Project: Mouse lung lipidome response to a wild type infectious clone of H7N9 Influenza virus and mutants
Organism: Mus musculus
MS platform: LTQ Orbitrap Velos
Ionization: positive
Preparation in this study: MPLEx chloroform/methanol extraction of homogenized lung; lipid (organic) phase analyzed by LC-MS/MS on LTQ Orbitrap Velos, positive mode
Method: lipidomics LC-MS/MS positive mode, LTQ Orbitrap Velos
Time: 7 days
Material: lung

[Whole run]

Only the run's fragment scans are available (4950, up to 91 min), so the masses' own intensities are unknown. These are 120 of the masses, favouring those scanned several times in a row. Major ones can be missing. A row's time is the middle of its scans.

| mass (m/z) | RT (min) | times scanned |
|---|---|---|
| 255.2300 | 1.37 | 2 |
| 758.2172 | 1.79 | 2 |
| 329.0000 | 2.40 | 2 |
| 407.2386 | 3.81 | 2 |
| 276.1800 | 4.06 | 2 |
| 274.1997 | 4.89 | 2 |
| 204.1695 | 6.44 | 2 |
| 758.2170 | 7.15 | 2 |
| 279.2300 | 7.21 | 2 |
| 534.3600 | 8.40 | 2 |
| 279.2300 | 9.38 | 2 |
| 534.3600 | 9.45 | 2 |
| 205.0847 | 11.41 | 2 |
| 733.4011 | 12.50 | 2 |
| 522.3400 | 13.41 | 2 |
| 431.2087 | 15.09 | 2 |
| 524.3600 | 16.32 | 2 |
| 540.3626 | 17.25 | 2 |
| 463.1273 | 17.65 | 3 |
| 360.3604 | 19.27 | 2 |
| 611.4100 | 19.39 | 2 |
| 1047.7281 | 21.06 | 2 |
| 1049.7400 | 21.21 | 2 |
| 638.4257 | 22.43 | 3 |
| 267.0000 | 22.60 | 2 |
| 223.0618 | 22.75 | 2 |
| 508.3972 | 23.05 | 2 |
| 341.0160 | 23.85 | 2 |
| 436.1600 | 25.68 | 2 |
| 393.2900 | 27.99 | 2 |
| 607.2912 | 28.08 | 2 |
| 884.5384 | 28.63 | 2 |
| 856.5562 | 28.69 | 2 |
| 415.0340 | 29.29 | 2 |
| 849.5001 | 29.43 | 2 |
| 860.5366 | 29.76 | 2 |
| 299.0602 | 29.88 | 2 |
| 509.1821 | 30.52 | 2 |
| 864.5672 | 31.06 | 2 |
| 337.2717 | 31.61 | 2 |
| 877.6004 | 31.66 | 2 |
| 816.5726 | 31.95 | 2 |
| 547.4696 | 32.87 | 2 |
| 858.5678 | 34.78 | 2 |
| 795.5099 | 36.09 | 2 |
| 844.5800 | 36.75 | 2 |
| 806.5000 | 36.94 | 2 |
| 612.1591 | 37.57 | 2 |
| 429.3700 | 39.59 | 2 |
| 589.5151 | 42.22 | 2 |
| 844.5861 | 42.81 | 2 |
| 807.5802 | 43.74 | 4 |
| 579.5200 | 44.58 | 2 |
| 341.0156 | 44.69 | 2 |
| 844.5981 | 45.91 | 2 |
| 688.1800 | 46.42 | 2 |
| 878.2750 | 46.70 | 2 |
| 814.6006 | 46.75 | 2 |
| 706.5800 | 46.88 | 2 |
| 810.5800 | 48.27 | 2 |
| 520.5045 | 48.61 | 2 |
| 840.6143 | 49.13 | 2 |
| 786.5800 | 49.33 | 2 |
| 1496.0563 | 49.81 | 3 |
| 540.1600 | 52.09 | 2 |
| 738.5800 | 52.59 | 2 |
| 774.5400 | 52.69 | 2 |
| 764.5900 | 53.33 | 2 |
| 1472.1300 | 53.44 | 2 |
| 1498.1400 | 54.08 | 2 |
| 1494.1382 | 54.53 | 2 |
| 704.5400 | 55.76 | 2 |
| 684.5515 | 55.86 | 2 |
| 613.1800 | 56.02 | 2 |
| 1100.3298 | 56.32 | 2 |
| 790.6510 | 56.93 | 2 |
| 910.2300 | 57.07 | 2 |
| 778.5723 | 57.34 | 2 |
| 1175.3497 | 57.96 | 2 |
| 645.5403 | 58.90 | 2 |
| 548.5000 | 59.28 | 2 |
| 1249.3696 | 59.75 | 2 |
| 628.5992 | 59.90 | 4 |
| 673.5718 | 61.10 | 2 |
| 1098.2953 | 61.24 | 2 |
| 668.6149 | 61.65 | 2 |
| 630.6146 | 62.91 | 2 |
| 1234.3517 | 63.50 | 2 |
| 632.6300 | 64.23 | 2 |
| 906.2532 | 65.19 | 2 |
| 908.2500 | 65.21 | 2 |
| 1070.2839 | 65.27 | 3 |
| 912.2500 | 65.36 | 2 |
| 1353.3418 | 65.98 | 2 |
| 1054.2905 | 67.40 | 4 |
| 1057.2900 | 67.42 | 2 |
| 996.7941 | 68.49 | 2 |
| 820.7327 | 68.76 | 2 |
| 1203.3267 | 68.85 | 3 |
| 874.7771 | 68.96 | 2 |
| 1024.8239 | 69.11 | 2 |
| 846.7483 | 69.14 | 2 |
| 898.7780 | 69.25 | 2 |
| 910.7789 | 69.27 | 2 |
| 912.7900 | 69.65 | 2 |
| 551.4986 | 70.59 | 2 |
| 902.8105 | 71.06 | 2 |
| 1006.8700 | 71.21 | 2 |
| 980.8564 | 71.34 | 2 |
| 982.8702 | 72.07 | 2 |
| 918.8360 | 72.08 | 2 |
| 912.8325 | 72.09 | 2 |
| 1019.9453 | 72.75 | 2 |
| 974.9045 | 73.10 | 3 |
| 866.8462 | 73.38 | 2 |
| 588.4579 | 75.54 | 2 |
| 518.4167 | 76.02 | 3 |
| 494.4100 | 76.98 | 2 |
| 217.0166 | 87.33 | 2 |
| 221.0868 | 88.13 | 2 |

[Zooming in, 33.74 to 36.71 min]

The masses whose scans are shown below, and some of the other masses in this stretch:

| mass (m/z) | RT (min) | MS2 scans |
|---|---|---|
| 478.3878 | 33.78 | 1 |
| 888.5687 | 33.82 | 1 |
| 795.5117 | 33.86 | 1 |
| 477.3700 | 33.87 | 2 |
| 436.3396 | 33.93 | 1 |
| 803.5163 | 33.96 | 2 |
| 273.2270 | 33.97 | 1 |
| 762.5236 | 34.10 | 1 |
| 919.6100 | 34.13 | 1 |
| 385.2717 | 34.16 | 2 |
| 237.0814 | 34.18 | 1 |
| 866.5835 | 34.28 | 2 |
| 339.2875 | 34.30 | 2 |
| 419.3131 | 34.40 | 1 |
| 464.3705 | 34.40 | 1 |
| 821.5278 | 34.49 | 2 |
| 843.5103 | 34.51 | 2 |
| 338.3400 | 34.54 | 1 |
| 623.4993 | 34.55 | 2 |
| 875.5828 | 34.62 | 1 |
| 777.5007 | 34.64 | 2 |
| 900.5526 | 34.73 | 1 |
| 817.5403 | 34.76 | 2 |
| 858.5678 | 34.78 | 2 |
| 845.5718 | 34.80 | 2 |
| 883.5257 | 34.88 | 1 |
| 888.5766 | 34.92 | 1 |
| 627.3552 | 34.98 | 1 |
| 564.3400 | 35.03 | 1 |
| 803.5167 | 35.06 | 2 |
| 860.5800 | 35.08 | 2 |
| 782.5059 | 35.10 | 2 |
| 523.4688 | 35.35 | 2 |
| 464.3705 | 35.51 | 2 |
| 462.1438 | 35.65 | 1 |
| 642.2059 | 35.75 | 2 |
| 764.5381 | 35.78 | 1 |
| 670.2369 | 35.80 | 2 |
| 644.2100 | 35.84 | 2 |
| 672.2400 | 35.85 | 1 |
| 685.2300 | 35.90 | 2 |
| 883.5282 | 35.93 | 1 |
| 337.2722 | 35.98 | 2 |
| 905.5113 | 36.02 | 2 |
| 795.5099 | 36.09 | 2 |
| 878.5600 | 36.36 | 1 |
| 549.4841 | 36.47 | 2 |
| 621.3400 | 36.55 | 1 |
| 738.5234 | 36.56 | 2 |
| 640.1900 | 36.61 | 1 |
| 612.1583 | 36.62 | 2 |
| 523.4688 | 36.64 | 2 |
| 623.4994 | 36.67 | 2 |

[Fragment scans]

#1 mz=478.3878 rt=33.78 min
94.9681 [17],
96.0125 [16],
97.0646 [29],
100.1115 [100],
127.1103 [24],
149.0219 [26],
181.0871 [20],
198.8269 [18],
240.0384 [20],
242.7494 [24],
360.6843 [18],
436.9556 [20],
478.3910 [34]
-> By mass alone: 100.1115 C6H14N+, 97.0646 C6H9O+. Ranked ion formulas (unconfirmed): C29H52NO4+ 0.18. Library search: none.

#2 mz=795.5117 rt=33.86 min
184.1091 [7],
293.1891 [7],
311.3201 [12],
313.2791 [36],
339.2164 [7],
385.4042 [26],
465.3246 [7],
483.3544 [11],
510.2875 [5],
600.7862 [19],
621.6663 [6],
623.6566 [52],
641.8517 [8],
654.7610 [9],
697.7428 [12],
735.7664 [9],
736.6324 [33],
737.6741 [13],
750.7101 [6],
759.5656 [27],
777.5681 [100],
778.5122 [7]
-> Assigned product ions: 339.2164 C19H31O5+, 293.1891 C21H25O+. Ion formula probably C44H76O10P+. Much of the strong signal is not assigned to this ion.

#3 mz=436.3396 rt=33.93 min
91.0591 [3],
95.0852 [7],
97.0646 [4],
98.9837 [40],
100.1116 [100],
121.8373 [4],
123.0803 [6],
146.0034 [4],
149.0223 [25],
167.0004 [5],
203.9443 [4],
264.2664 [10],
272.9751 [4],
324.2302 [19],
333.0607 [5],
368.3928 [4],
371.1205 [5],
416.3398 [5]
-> By mass alone: 123.0803 C8H11O+, 100.1116 C6H14N+, 95.0852 C7H11+. Formula: undetermined. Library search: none.

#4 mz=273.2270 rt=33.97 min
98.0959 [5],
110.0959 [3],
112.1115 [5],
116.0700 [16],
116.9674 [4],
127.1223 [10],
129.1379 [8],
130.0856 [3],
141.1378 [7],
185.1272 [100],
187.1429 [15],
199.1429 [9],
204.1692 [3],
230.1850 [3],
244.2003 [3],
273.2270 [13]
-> Fragment formulas: 187.1429 C9H19N2O2+, 185.1272 C9H17N2O2+, 127.1223 C7H15N2+, 116.0700 C5H10NO2+. Likely formula C13H28N4O2 ([M+H]+, ion C13H29N4O2+).

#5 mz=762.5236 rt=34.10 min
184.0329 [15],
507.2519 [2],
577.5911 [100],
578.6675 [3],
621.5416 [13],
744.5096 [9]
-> The ion is C40H77NO10P+. This scan alone may not settle the call.

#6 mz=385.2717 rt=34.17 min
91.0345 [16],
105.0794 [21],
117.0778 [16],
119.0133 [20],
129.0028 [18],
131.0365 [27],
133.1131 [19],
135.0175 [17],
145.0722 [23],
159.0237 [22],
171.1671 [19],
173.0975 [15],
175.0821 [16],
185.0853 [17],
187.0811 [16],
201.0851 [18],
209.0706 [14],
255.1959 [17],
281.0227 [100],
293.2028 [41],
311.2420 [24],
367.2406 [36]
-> The ion is C25H37O3+. This scan alone may not settle the call. Much of the strong signal is not assigned to this ion.

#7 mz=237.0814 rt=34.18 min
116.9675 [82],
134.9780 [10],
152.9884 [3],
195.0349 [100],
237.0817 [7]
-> Likely inorganic or metal-containing ion.

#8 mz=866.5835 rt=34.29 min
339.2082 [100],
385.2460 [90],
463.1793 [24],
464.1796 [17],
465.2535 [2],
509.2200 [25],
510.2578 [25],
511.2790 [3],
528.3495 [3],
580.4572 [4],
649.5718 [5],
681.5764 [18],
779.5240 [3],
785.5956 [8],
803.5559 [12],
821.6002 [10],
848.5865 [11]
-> Assigned product ions: 803.5559 C47H80O8P+, 510.2578 C26H41NO7P+, 464.1796 C23H31NO7P+. A weak lead: PS 42:5, C48H84NO10P, [M+H]+.

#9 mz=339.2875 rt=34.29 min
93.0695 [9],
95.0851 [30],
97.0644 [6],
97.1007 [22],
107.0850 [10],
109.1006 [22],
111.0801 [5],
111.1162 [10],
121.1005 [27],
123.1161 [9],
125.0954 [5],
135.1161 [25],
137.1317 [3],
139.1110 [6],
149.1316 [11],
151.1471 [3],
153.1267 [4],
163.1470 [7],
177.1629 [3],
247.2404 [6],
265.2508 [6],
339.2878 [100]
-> Peaks explained: 135.1161 C10H15+, 121.1005 C9H13+, 97.1007 C7H13+, 95.0851 C7H11+. The ion is C21H39O3+.

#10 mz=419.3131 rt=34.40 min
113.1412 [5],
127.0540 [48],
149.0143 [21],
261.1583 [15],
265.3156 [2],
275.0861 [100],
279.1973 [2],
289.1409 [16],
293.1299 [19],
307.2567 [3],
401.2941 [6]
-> The ion is C26H43O4+. This scan alone may not settle the call. Much of the strong signal is not assigned to this ion.

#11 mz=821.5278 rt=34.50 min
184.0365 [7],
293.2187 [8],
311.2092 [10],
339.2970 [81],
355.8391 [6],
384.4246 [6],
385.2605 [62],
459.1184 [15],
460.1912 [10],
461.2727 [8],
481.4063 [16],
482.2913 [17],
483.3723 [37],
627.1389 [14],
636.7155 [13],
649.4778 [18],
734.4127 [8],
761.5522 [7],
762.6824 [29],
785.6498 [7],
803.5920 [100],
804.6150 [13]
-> Ion formula probably C46H78O10P+. This scan alone may not settle the call. Much of the strong signal is not assigned to this ion.

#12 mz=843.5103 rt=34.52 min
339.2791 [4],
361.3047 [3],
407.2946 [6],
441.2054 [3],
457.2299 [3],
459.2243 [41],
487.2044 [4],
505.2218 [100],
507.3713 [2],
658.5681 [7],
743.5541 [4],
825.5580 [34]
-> Ion formula probably C46H77NaO10P+. This scan alone may not settle the call.

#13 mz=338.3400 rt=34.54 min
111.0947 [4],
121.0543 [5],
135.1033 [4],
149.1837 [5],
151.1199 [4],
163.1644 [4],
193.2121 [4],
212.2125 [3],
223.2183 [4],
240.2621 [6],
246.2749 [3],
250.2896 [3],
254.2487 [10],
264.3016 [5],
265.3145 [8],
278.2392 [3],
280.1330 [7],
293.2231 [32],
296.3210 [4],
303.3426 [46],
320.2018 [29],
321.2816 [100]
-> Ion formula probably C22H44NO+. This scan alone may not settle the call. Much of the strong signal is not assigned to this ion.

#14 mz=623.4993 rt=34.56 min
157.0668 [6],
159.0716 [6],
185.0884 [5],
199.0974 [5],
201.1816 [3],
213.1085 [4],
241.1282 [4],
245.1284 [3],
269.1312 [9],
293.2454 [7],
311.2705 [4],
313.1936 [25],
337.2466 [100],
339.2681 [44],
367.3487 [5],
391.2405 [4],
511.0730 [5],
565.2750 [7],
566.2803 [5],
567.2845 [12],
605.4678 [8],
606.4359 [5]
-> The ion is C41H67O4+. This scan alone may not settle the call. Much of the strong signal is not assigned to this ion.

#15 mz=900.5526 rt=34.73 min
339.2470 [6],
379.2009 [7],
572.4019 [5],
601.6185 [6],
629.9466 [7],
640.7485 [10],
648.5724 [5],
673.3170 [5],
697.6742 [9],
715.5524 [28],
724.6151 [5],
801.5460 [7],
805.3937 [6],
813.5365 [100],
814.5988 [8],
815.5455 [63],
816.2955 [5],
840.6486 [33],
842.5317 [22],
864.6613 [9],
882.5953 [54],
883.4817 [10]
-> Ion formula probably C47H83NO13P+. This ion alone may not settle the call.

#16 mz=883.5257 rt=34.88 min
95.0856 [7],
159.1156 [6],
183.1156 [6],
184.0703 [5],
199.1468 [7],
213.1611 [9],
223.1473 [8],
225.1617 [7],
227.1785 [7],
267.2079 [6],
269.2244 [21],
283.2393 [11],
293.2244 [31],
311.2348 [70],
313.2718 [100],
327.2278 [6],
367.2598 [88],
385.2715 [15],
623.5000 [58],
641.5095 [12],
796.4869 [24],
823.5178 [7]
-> Peaks explained: 313.2718 C19H37O3+, 311.2348 C22H31O+, 293.2244 C22H29+. Lipid PI 38:6 (C47H79O13P, [M+H]+); chains and positions are not fixed.

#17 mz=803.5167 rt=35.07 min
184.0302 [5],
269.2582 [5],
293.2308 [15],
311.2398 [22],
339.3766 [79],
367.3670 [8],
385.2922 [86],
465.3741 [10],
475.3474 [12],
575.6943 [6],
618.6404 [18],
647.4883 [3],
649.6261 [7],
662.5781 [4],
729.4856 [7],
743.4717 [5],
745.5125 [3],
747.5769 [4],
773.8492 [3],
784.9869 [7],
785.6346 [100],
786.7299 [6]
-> Peaks explained: 385.2922 C22H41O5+, 293.2308 C15H33O5+. Ion formula probably C46H76O9P+. Much of the strong signal is not assigned to this ion.

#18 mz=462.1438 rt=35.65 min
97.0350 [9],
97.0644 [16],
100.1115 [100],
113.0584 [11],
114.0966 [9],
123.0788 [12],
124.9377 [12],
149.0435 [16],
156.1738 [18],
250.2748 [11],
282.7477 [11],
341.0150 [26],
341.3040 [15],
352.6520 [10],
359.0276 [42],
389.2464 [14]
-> Likely siloxane background ion.

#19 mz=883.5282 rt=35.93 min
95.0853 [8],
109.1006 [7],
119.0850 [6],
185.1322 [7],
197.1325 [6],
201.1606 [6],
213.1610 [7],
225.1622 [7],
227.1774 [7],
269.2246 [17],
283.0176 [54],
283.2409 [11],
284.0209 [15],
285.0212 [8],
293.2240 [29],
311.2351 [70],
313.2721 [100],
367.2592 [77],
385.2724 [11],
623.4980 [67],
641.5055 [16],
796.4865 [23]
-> Likely the lipid PI 38:6 (C47H79O13P, [M+H]+).

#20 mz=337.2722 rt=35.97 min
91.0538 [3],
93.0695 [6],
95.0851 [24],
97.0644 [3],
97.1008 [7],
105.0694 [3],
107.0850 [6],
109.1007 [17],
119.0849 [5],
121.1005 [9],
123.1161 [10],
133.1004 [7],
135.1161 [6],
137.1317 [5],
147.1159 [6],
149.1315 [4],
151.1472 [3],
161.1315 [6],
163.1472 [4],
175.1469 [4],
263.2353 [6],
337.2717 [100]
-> Assigned ions: 123.1161 C9H15+, 109.1007 C8H13+, 95.0851 C7H11+. Likely the lipid MG 18:2 (C21H38O4, [M+H-H2O]+).

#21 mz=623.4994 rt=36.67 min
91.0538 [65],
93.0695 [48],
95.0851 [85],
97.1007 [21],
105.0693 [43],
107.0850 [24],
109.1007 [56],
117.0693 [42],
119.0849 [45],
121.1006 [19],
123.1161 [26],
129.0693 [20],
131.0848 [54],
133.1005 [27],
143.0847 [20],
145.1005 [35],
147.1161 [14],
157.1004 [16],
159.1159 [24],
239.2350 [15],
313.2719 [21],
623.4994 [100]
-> Assigned ions: 95.0851 C7H11+, 91.0538 C7H7+. Likely formula C41H68O5 ([M+H-H2O]+, ion C41H67O4+). Likely class: Glycerolipids.

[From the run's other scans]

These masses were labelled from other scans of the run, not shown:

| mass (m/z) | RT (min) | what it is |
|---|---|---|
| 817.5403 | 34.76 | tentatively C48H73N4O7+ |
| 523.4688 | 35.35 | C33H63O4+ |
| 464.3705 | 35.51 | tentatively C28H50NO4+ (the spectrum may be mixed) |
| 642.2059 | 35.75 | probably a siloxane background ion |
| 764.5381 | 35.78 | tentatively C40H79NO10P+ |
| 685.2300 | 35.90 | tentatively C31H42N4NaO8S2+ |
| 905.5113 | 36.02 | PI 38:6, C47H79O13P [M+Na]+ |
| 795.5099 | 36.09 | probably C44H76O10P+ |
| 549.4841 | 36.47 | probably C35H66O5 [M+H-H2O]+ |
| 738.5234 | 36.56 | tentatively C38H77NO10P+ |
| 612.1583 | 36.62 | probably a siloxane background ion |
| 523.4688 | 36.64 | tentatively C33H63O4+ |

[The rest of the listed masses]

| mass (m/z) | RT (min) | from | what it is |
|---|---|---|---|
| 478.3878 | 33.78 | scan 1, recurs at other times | unassigned (perhaps background, or a peak's tail) |
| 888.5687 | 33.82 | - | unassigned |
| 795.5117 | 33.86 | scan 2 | tentatively C44H76O10P+ (the spectrum may be mixed) |
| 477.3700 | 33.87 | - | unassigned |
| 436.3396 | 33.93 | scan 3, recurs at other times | unassigned (perhaps background, or a peak's tail) |
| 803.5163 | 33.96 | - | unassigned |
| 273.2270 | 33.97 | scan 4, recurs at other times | probably C13H28N4O2 [M+H]+ (perhaps background, or a peak's tail) |
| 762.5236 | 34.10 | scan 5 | probably C40H77NO10P+ |
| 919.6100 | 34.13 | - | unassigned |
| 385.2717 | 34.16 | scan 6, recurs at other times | probably C25H37O3+ (the spectrum may be mixed) (perhaps background, or a peak's tail) |
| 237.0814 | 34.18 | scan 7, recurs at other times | probably an inorganic or metal-containing ion (perhaps background, or a peak's tail) |
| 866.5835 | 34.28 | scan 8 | tentatively PS 42:5, C48H84NO10P [M+H]+ |
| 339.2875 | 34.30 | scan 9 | C21H39O3+ |
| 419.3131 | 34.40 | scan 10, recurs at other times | probably C26H43O4+ (the spectrum may be mixed) (perhaps background, or a peak's tail) |
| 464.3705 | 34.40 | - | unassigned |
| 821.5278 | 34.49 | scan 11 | tentatively C46H78O10P+ (the spectrum may be mixed) |
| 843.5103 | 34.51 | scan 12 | tentatively C46H77NaO10P+ |
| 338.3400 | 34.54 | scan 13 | tentatively C22H44NO+ (the spectrum may be mixed) |
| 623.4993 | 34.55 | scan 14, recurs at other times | probably C41H67O4+ (the spectrum may be mixed) (perhaps background, or a peak's tail) |
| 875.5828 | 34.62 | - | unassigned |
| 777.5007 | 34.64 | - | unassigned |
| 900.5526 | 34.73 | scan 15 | tentatively C47H83NO13P+ |
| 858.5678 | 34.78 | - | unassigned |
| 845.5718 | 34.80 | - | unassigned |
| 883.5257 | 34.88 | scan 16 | PI 38:6, C47H79O13P [M+H]+ |
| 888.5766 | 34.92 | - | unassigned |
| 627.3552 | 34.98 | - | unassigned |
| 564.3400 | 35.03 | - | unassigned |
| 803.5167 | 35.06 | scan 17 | tentatively C46H76O9P+ (the spectrum may be mixed) |
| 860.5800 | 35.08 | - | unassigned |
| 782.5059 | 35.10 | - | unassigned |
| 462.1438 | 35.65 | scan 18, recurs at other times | probably a siloxane background ion (perhaps background, or a peak's tail) |
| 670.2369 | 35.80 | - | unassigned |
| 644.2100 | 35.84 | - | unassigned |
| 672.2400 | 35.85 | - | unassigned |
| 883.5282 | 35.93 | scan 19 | likely PI 38:6, C47H79O13P [M+H]+ |
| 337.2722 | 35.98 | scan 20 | likely MG 18:2, C21H38O4 [M+H-H2O]+ |
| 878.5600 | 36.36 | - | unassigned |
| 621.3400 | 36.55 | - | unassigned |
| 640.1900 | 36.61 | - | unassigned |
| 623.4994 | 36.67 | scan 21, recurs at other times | probably C41H68O5 [M+H-H2O]+ (perhaps background, or a peak's tail) |